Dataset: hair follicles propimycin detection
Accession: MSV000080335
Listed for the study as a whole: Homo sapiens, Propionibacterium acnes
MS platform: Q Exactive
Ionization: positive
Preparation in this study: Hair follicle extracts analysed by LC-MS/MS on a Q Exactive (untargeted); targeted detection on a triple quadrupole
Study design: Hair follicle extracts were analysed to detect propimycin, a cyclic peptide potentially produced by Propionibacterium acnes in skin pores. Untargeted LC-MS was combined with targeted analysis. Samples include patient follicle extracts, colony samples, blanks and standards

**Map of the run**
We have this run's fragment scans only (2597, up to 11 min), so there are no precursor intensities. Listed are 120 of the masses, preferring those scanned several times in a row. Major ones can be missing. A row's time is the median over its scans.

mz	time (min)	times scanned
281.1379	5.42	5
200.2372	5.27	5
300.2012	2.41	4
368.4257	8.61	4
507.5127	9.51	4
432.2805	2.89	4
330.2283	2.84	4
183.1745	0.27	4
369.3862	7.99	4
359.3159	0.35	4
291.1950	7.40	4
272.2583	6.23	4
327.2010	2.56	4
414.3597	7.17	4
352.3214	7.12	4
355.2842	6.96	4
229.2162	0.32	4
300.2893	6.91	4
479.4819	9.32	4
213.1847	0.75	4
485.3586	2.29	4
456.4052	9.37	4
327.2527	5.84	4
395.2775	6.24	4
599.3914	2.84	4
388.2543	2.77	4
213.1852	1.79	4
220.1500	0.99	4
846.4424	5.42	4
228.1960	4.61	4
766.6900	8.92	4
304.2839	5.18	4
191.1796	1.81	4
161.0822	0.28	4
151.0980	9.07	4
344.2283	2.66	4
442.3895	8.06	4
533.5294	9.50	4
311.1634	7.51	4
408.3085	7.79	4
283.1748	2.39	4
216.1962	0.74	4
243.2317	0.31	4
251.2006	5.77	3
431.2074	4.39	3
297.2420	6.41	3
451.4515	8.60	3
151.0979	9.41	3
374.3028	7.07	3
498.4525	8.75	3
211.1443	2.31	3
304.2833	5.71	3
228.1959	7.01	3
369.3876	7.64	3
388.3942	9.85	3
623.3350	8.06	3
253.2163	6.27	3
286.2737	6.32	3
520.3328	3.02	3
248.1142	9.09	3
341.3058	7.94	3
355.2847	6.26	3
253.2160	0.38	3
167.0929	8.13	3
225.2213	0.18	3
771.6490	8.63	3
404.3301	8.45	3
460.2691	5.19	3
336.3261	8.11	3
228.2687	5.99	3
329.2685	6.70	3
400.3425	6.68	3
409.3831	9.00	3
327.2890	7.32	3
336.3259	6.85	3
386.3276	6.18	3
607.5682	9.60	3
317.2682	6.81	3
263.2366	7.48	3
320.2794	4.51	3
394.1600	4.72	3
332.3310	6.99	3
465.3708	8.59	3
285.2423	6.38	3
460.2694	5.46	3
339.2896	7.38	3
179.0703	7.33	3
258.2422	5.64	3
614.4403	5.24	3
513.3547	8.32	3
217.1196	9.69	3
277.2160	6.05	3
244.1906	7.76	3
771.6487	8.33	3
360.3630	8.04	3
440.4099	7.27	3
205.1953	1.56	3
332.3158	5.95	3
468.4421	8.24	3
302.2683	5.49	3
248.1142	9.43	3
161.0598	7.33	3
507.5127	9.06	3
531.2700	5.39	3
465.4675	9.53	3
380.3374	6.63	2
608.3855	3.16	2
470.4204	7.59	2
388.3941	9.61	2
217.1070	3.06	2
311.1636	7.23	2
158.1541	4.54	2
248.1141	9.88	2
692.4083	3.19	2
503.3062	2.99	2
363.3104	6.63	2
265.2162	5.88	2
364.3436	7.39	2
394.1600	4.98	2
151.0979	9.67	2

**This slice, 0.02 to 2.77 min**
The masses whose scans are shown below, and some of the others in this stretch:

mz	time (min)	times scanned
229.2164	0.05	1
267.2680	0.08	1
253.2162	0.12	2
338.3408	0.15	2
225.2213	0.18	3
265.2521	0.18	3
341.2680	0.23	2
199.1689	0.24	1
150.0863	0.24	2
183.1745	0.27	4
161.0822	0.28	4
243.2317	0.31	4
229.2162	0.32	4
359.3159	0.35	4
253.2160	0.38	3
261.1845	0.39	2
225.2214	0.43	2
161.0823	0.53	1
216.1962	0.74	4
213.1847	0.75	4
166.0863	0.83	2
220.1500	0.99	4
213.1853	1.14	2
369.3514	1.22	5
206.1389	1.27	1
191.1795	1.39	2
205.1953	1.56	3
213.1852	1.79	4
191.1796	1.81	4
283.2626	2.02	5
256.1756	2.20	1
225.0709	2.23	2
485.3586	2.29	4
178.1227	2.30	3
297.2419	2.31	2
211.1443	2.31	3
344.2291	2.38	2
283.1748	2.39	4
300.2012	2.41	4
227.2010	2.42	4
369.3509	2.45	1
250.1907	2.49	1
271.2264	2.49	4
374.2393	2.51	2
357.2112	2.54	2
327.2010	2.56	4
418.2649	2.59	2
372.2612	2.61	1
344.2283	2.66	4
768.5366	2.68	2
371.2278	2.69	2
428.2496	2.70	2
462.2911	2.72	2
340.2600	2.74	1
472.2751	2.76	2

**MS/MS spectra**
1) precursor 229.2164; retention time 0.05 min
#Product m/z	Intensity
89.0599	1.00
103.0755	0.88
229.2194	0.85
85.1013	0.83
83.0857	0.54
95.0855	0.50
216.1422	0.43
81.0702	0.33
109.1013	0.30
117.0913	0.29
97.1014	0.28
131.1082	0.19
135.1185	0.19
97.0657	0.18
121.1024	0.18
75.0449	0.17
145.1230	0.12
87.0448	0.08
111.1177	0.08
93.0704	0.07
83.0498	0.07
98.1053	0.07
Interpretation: [M+H]+ of FA 14:0, C14H28O2; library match, given at the level the spectrum supports. Branching and the place of the chain on the backbone are not determined. (fatty acid).
Fragment ions:
117.0913 C6H13O2+ (loss of C8H16)
111.1177 C8H15+ (loss of C6H14O2)
109.1013 C8H13+
103.0755 C5H11O2+ (loss of C9H18)
97.1014 C7H13+ (loss of C7H16O2)
97.0657 C6H9O+
95.0855 C7H11+
93.0704 C7H9+
87.0448 C4H7O2+ (loss of C10H22)
85.1013 C6H13+ (loss of C8H16O2)
83.0857 C6H11+ (loss of C8H18O2)
83.0498 C5H7O+
81.0702 C6H9+
75.0449 C3H7O2+ (loss of C11H22)

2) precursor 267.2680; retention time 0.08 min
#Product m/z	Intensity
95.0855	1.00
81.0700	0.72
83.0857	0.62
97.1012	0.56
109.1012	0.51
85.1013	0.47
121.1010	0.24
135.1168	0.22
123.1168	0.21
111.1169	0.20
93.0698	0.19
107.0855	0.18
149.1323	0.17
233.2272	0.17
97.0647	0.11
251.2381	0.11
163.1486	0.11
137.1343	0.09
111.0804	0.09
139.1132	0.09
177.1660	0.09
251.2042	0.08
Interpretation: Ion formula C18H35O+; adduct and structure open. Estimated probability 1.00.
Fragment ions:
251.2381 C17H31O+ (loss of CH4)
233.2272 C17H29+
111.1169 C8H15+ (loss of C10H20O)
111.0804 C7H11O+ (loss of C11H24)
109.1012 C8H13+ (loss of C10H22O)
107.0855 C8H11+
97.1012 C7H13+ (loss of C11H22O)
97.0647 C6H9O+ (loss of C12H26)
95.0855 C7H11+ (loss of C11H24O)
93.0698 C7H9+
85.1013 C6H13+ (loss of C12H22O)
83.0857 C6H11+ (loss of C12H24O)
81.0700 C6H9+ (loss of C12H26O)

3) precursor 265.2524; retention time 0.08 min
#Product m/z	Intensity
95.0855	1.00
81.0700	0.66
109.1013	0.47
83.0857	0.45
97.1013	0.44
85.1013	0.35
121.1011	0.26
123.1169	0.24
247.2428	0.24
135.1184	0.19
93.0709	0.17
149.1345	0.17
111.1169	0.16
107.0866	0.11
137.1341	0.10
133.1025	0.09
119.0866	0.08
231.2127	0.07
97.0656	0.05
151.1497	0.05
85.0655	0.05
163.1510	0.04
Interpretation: Ion formula C18H33O+; adduct and structure open. Estimated probability 1.00.
Fragment ions:
247.2428 C18H31+ (loss of H2O)
111.1169 C8H15+ (loss of C10H18O)
109.1013 C8H13+ (loss of C10H20O)
97.1013 C7H13+ (loss of C11H20O)
97.0656 C6H9O+ (loss of C12H24)
95.0855 C7H11+ (loss of C11H22O)
93.0709 C7H9+ (loss of C11H24O)
85.1013 C6H13+ (loss of C12H20O)
85.0655 C5H9O+ (loss of C13H24)
83.0857 C6H11+ (loss of C12H22O)
81.0700 C6H9+ (loss of C12H24O)

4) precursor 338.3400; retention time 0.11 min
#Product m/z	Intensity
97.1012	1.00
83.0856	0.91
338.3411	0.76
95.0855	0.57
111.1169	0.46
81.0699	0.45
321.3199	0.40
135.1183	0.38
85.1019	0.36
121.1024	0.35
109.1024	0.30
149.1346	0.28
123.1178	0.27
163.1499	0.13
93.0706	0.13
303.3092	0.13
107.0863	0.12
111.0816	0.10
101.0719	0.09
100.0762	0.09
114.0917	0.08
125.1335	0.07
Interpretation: Ion formula C22H44NO+; adduct and structure open. Estimated probability 1.00. Likely class: Fatty Acyls.
Fragment ions:
338.3411 C22H44NO+ (precursor)
125.1335 C9H17+
114.0917 C6H12NO+
111.1169 C8H15+
107.0863 C8H11+
100.0762 C5H10NO+
97.1012 C7H13+
95.0855 C7H11+
93.0706 C7H9+
85.1019 C6H13+
83.0856 C6H11+
81.0699 C6H9+

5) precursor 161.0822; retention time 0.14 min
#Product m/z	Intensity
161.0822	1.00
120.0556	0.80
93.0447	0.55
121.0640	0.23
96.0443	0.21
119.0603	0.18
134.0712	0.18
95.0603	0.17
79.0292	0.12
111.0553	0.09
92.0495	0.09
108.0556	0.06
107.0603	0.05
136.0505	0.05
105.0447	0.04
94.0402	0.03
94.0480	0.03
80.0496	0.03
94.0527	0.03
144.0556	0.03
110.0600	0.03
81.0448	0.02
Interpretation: Ion formula C8H9N4+; adduct and structure open. Estimated probability 1.00.
Fragment ions:
161.0822 C8H9N4+ (precursor)
134.0712 C7H8N3+ (loss of HCN)
121.0640 C6H7N3+•
120.0556 C6H6N3+ (loss of C2H3N)
119.0603 C7H7N2+ (loss of CH2N2)
108.0556 C5H6N3+ (loss of C3H3N)
107.0603 C6H7N2+ (loss of C2H2N2)
105.0447 C6H5N2+ (loss of C2H4N2)
95.0603 C5H7N2+ (loss of C3H2N2)
93.0447 C5H5N2+ (loss of C3H4N2)
92.0495 C6H6N+ (loss of C2H3N3)
79.0292 C4H3N2+ (loss of C4H6N2)

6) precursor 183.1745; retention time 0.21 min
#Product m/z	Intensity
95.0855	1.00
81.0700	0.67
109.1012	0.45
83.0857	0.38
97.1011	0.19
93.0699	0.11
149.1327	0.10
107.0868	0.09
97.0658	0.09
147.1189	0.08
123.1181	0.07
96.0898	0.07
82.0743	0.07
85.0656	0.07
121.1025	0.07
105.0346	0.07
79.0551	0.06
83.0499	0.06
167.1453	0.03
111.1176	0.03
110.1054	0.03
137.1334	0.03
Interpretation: Ion C12H23O+, likely [M+H]+ of C12H22O; structure open. Estimated probability 0.92.
Fragment ions:
149.1327 C11H17+
109.1012 C8H13+ (loss of C4H10O)
97.1011 C7H13+ (loss of C5H10O)
95.0855 C7H11+ (loss of C5H12O)
93.0699 C7H9+
85.0656 C5H9O+ (loss of C7H14)
83.0857 C6H11+ (loss of C6H12O)
83.0499 C5H7O+ (loss of C7H16)
81.0700 C6H9+ (loss of C6H14O)
79.0551 C6H7+
Ranked candidates for C12H22O [M+H]+:
Cyclododecanone, O=C1CCCCCCCCCCC1: 0.06
dodec-8-enal, CCCC=CCCCCCCC=O: 0.04
something else: 0.90

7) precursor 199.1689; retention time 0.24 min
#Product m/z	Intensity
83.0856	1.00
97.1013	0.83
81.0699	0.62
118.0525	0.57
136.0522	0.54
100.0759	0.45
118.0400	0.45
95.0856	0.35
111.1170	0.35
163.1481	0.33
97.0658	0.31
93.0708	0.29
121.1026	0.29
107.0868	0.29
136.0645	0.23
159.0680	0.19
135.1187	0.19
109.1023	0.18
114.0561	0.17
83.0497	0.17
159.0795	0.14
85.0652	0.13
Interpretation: Ion formula C12H23O2+; adduct and structure open. Estimated probability 1.00.
Fragment ions:
163.1481 C12H19+ (loss of 2 H2O)
111.1170 C8H15+ (loss of C4H8O2)
97.1013 C7H13+ (loss of C5H10O2)
97.0658 C6H9O+ (loss of C6H14O)
95.0856 C7H11+ (loss of C5H12O2)
93.0708 C7H9+
85.0652 C5H9O+ (loss of C7H14O)
83.0856 C6H11+ (loss of C6H12O2)
83.0497 C5H7O+ (loss of C7H16O)
81.0699 C6H9+ (loss of C6H14O2)

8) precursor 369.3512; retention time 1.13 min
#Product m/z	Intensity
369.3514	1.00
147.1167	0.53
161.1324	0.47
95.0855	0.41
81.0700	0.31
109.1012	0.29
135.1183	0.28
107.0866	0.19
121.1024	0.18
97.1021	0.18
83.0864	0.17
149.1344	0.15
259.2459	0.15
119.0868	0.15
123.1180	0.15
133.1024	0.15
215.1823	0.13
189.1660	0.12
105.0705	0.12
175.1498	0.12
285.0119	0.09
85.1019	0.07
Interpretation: Ion formula C27H45+; adduct and structure open. This scan alone may not settle the call. Estimated probability 0.97.
Fragment ions:
369.3514 C27H45+ (precursor)
161.1324 C12H17+
147.1167 C11H15+
109.1012 C8H13+
105.0705 C8H9+
97.1021 C7H13+
95.0855 C7H11+
85.1019 C6H13+
83.0864 C6H11+
81.0700 C6H9+

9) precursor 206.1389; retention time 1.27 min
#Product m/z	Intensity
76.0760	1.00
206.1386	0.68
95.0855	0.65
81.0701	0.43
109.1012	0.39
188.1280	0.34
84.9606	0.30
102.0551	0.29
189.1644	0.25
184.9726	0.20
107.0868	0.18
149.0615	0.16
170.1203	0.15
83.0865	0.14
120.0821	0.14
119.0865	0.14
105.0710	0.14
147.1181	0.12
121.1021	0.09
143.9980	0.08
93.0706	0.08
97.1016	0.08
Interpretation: Tentatively Dexpanthenol, CC(C)(CO)C(O)C(=O)NCCCO (C9H19NO4, [M+H]+). Estimated probability 0.58.
Fragment ions:
206.1386 C9H20NO4+ (precursor)
188.1280 C9H18NO3+ (loss of H2O)
109.1012 C8H13+
102.0551 C4H8NO2+ (loss of C5H12O2)
97.1016 C7H13+ (loss of C2H7NO4)
95.0855 C7H11+
93.0706 C7H9+
83.0865 C6H11+ (loss of C3H9NO4)
81.0701 C6H9+
76.0760 C3H10NO+ (loss of C6H10O3)
Ranked candidates for C9H19NO4 [M+H]+:
Dexpanthenol, CC(C)(CO)C(O)C(=O)NCCCO: 0.58
2,4-dihydroxy-N-(3-hydroxypropyl)-2,3-dimethylbutanamide, CC(CO)C(C)(O)C(=O)NCCCO: 0.04
something else: 0.38

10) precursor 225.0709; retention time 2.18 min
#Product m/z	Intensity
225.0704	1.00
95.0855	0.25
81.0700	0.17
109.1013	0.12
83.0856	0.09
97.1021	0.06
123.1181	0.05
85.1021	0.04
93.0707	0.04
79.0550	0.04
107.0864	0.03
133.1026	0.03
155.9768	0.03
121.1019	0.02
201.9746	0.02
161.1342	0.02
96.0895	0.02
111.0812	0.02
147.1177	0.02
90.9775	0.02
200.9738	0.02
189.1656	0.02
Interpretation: Fragments with one fitting formula: 111.0812 C7H11O+, 109.1013 C8H13+, 107.0864 C8H11+, 95.0855 C7H11+, 93.0707 C7H9+, 83.0856 C6H11+, 81.0700 C6H9+, 79.0550 C6H7+. Ranked ion formulas (unconfirmed): C8H18O3PS+ 0.21.

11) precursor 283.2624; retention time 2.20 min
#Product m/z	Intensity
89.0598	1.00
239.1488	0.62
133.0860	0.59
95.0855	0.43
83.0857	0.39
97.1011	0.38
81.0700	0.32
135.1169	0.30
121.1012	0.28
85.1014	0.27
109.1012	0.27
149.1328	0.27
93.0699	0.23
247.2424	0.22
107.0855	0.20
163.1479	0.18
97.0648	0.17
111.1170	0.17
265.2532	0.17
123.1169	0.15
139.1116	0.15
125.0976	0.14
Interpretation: Ion C18H35O2+, likely [M+H]+ of C18H34O2; structure open. Estimated probability 0.88.
Fragment ions:
265.2532 C18H33O+ (loss of H2O)
247.2424 C18H31+ (loss of 2 H2O)
149.1328 C11H17+
139.1116 C9H15O+ (loss of C9H20O)
111.1170 C8H15+ (loss of C10H20O2)
109.1012 C8H13+ (loss of C10H22O2)
107.0855 C8H11+
97.1011 C7H13+ (loss of C11H22O2)
97.0648 C6H9O+ (loss of C12H26O)
95.0855 C7H11+ (loss of C11H24O2)
93.0699 C7H9+
85.1014 C6H13+ (loss of C12H22O2)
83.0857 C6H11+
81.0700 C6H9+

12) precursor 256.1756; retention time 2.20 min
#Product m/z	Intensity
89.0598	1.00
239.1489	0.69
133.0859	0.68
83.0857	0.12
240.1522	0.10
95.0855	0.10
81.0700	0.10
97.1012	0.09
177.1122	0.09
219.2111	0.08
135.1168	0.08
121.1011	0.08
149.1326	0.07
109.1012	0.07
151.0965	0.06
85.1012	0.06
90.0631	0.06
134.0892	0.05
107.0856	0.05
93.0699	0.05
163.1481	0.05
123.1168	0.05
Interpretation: Tentatively pentaethylene glycol, OCCOCCOCCOCCOCCO (C10H22O6, [M+NH4]+). Estimated probability 0.52.
Fragment ions:
239.1489 C10H23O6+ (loss of NH3)
177.1122 C8H17O4+
151.0965 C6H15O4+ (loss of C4H11NO2)
133.0859 C6H13O3+
109.1012 C8H13+
107.0856 C8H11+
97.1012 C7H13+
95.0855 C7H11+
93.0699 C7H9+
89.0598 C4H9O2+
85.1012 C6H13+
83.0857 C6H11+
81.0700 C6H9+
Ranked candidates for C10H22O6 [M+NH4]+:
pentaethylene glycol, OCCOCCOCCOCCOCCO: 0.52
something else: 0.48

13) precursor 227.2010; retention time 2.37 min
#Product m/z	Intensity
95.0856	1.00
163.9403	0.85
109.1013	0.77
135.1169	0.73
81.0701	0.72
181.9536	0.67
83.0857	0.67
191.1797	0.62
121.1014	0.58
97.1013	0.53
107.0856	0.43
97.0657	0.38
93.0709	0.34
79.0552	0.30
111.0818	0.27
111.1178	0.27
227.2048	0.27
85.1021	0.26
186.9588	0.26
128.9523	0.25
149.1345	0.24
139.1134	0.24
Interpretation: Ion formula C14H27O2+; adduct and structure open. Estimated probability 1.00.
Fragment ions:
191.1797 C14H23+ (loss of 2 H2O)
111.1178 C8H15+ (loss of C6H12O2)
109.1013 C8H13+ (loss of C6H14O2)
107.0856 C8H11+
97.1013 C7H13+ (loss of C7H14O2)
97.0657 C6H9O+ (loss of C8H18O)
95.0856 C7H11+ (loss of C7H16O2)
85.1021 C6H13+ (loss of C8H14O2)
83.0857 C6H11+ (loss of C8H16O2)
81.0701 C6H9+ (loss of C8H18O2)
79.0552 C6H7+

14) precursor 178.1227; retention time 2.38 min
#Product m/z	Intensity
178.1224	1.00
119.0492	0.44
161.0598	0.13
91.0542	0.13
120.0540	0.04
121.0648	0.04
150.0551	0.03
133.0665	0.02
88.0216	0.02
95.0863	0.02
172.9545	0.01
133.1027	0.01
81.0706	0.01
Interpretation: Ion formula C11H16NO+; adduct and structure open. Estimated probability 1.00.
Fragment ions:
178.1224 C11H16NO+ (precursor)
121.0648 C8H9O+ (loss of C3H7N)
119.0492 C8H7O+ (loss of C3H9N)
95.0863 C7H11+ (loss of C4H5NO)
91.0542 C7H7+ (loss of C4H9NO)

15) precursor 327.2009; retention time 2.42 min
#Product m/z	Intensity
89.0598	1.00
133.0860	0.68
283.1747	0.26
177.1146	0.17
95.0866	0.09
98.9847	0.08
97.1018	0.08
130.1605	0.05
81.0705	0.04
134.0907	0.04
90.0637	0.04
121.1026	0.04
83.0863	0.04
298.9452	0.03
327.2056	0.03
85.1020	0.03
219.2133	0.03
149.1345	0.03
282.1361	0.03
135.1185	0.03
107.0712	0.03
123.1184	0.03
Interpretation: Best structure, with high confidence: heptaethylene glycol, OCCOCCOCCOCCOCCOCCOCCO (C14H30O8, [M+H]+). Estimated probability 0.95. Likely class: Organooxygen compounds.
Fragment ions:
283.1747 C12H27O7+ (loss of C2H4O)
133.0860 C6H13O3+ from *CCOCCOCCO
97.1018 C7H13+
89.0598 C4H9O2+ from *CCOCCO
81.0705 C6H9+
Ranked candidates for C14H30O8 [M+H]+:
heptaethylene glycol, OCCOCCOCCOCCOCCOCCOCCO: 0.95
something else: 0.05

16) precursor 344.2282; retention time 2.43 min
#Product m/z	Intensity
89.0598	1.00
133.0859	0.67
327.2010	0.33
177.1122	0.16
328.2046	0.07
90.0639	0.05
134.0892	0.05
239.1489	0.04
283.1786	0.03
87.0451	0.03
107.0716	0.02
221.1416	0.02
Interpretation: Best structure, with high confidence: heptaethylene glycol, OCCOCCOCCOCCOCCOCCOCCO (C14H30O8, [M+NH4]+). Estimated probability 0.96. Likely class: Organooxygen compounds.
Fragment ions:
327.2010 C14H31O8+ (loss of NH3)
177.1122 C8H17O4+ from *CCOCCOCCOCCO
133.0859 C6H13O3+ from *CCOCCOCCO
89.0598 C4H9O2+ from *CCOCCO
Ranked candidates for C14H30O8 [M+NH4]+:
heptaethylene glycol, OCCOCCOCCOCCOCCOCCOCCO: 0.96
something else: 0.04

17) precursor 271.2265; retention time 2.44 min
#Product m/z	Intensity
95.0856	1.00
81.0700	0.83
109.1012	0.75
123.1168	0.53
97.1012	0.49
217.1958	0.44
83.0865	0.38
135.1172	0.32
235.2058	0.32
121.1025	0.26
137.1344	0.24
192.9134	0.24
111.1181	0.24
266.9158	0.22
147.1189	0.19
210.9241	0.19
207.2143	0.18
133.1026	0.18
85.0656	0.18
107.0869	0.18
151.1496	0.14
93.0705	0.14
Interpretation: Ion C16H31O3+, likely [M+H]+ of C16H30O3; structure open. Estimated probability 0.91.
Fragment ions:
235.2058 C16H27O+ (loss of 2 H2O)
217.1958 C16H25+ (loss of 3 H2O)
109.1012 C8H13+ (loss of C8H18O3)
97.1012 C7H13+ (loss of C9H18O3)
95.0856 C7H11+ (loss of C9H20O3)
93.0705 C7H9+
85.0656 C5H9O+ (loss of C11H22O2)
83.0865 C6H11+ (loss of C10H20O3)
81.0700 C6H9+ (loss of C10H22O3)

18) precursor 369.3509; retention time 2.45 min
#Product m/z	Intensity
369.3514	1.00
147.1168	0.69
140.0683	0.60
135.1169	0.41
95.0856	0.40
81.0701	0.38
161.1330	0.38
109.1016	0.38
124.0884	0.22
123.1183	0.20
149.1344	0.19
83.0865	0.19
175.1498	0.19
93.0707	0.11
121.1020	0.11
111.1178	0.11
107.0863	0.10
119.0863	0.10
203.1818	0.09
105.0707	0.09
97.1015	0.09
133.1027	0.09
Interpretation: Ion formula C27H45+; adduct and structure open. Estimated probability 0.97. Likely class: Steroids and steroid derivatives.
Fragment ions:
369.3514 C27H45+ (precursor)
161.1330 C12H17+
147.1168 C11H15+
119.0863 C9H11+
111.1178 C8H15+
109.1016 C8H13+
107.0863 C8H11+
105.0707 C8H9+
97.1015 C7H13+
95.0856 C7H11+
93.0707 C7H9+
83.0865 C6H11+
81.0701 C6H9+

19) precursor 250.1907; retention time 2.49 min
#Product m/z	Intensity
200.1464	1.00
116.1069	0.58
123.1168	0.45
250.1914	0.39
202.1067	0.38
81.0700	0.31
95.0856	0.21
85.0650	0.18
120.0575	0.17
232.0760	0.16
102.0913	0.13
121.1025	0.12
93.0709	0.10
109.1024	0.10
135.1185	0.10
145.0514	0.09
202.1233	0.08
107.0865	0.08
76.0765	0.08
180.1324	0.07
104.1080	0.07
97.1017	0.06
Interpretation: Fragments with one fitting formula: 107.0865 C8H11+, 104.1080 C5H14NO+, 97.1017 C7H13+, 95.0856 C7H11+, 93.0709 C7H9+, 81.0700 C6H9+, 76.0765 C3H10NO+.

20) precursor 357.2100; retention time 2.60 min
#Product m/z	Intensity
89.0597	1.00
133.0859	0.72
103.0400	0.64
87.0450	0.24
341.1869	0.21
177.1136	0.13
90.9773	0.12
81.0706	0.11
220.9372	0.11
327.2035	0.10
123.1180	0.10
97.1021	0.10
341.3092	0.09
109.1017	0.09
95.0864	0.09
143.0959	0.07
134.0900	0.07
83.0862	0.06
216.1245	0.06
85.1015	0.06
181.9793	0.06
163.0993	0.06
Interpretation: Ion C15H33O9+, likely [M+H]+ of C15H32O9; structure open. This scan alone may not settle the call. Estimated probability 0.71.
Fragment ions:
133.0859 C6H13O3+
109.1017 C8H13+
103.0400 C4H7O3+
97.1021 C7H13+
95.0864 C7H11+
89.0597 C4H9O2+
87.0450 C4H7O2+
85.1015 C6H13+
83.0862 C6H11+
81.0706 C6H9+
Ranked candidates for C15H32O9 [M+H]+:
1,3-bis[2-[2-(2-hydroxyethoxy)ethoxy]ethoxy]propan-2-ol, OCCOCCOCCOCC(O)COCCOCCOCCO: 0.07
OCCOCCOCCOCCOCC(O)COCCOCCO (in silico): 0.04
something else: 0.89

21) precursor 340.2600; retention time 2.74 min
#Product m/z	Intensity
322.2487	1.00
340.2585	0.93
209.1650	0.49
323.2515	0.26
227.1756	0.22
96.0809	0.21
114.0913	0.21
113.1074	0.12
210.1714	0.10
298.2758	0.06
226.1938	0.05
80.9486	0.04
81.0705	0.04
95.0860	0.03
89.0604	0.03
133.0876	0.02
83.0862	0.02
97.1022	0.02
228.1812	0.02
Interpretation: Likely O=C1CCCCCNC(=O)CCCCCNC(=O)CCCCCN1 (C18H33N3O3, [M+H]+). Estimated probability 0.74. Likely class: Lactams.
Fragment ions:
340.2585 C18H34N3O3+ (precursor)
322.2487 C18H32N3O2+ (loss of H2O)
227.1756 C12H23N2O2+ (loss of C6H11NO)
209.1650 C12H21N2O+ (loss of C6H13NO2)
114.0913 C6H12NO+
113.1074 C6H13N2+
96.0809 C6H10N+
Ranked candidates for C18H33N3O3 [M+H]+:
O=C1CCCCCNC(=O)CCCCCNC(=O)CCCCCN1: 0.74
something else: 0.26

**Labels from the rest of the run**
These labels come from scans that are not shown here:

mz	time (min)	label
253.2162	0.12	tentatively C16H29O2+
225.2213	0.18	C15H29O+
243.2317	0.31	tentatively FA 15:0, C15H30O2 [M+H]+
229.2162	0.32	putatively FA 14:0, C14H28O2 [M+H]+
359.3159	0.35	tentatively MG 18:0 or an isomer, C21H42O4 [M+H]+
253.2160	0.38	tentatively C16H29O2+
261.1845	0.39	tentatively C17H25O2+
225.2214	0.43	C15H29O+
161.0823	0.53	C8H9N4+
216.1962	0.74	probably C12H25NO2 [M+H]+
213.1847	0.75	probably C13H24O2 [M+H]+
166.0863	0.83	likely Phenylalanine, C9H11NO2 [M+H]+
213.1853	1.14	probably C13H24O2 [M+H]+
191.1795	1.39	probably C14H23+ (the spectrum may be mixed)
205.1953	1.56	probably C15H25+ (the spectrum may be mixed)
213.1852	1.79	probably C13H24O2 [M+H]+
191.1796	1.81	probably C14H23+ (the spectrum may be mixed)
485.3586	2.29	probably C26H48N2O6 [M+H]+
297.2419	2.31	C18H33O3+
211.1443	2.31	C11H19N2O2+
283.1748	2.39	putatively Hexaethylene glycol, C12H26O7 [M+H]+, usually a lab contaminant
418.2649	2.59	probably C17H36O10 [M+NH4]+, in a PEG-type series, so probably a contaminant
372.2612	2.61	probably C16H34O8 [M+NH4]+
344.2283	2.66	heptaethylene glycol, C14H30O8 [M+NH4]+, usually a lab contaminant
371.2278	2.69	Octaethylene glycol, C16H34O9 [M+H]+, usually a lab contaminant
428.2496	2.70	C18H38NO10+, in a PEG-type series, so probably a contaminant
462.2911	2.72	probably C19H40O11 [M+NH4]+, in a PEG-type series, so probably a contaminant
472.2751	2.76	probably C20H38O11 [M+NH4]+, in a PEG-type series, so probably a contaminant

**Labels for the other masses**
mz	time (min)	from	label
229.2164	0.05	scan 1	putatively FA 14:0, C14H28O2 [M+H]+
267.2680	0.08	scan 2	C18H35O+
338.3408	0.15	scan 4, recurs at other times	C22H44NO+ (perhaps background, or a peak's tail)
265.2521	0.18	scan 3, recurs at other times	C18H33O+ (perhaps background, or a peak's tail)
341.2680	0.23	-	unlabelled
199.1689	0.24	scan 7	C12H23O2+
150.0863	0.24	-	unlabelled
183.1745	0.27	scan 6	probably C12H22O [M+H]+
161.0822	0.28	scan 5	C8H9N4+
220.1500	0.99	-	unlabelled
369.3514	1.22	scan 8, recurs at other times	probably C27H45+ (perhaps background, or a peak's tail)
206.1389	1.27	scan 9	tentatively Dexpanthenol, C9H19NO4 [M+H]+
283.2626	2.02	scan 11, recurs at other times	probably C18H34O2 [M+H]+ (perhaps background, or a peak's tail)
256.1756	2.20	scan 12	tentatively pentaethylene glycol, C10H22O6 [M+NH4]+, usually a lab contaminant
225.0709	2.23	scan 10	unlabelled
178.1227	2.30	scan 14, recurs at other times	C11H16NO+ (perhaps background, or a peak's tail)
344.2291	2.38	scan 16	heptaethylene glycol, C14H30O8 [M+NH4]+, usually a lab contaminant
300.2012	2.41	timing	probably [M+NH4]+ of the molecule that gives 283.1748 (putatively Hexaethylene glycol), usually a lab contaminant
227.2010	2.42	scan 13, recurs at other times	C14H27O2+ (perhaps background, or a peak's tail)
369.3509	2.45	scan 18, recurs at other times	C27H45+ (perhaps background, or a peak's tail)
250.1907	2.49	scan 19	unlabelled
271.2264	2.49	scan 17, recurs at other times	probably C16H30O3 [M+H]+ (perhaps background, or a peak's tail)
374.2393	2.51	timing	probably [M+NH4]+ of the molecule that gives 357.2112 (C15H32O9)
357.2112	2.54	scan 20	probably C15H32O9 [M+H]+
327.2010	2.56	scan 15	heptaethylene glycol, C14H30O8 [M+H]+, usually a lab contaminant
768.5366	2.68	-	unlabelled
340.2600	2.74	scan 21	likely O=C1CCCCCNC(=O)CCCCCNC(=O)CCCCCN1, C18H33N3O3 [M+H]+, usually a lab contaminant

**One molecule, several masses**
- At 2.39 min, 2 masses probably come from one molecule, putatively Hexaethylene glycol (C12H26O7), usually a lab contaminant: 283.1748 [M+H]+ and 300.2012 [M+NH4]+.
- At 2.54 min, 2 masses probably come from one molecule, C15H32O9: 357.2112 [M+H]+ and 374.2393 [M+NH4]+.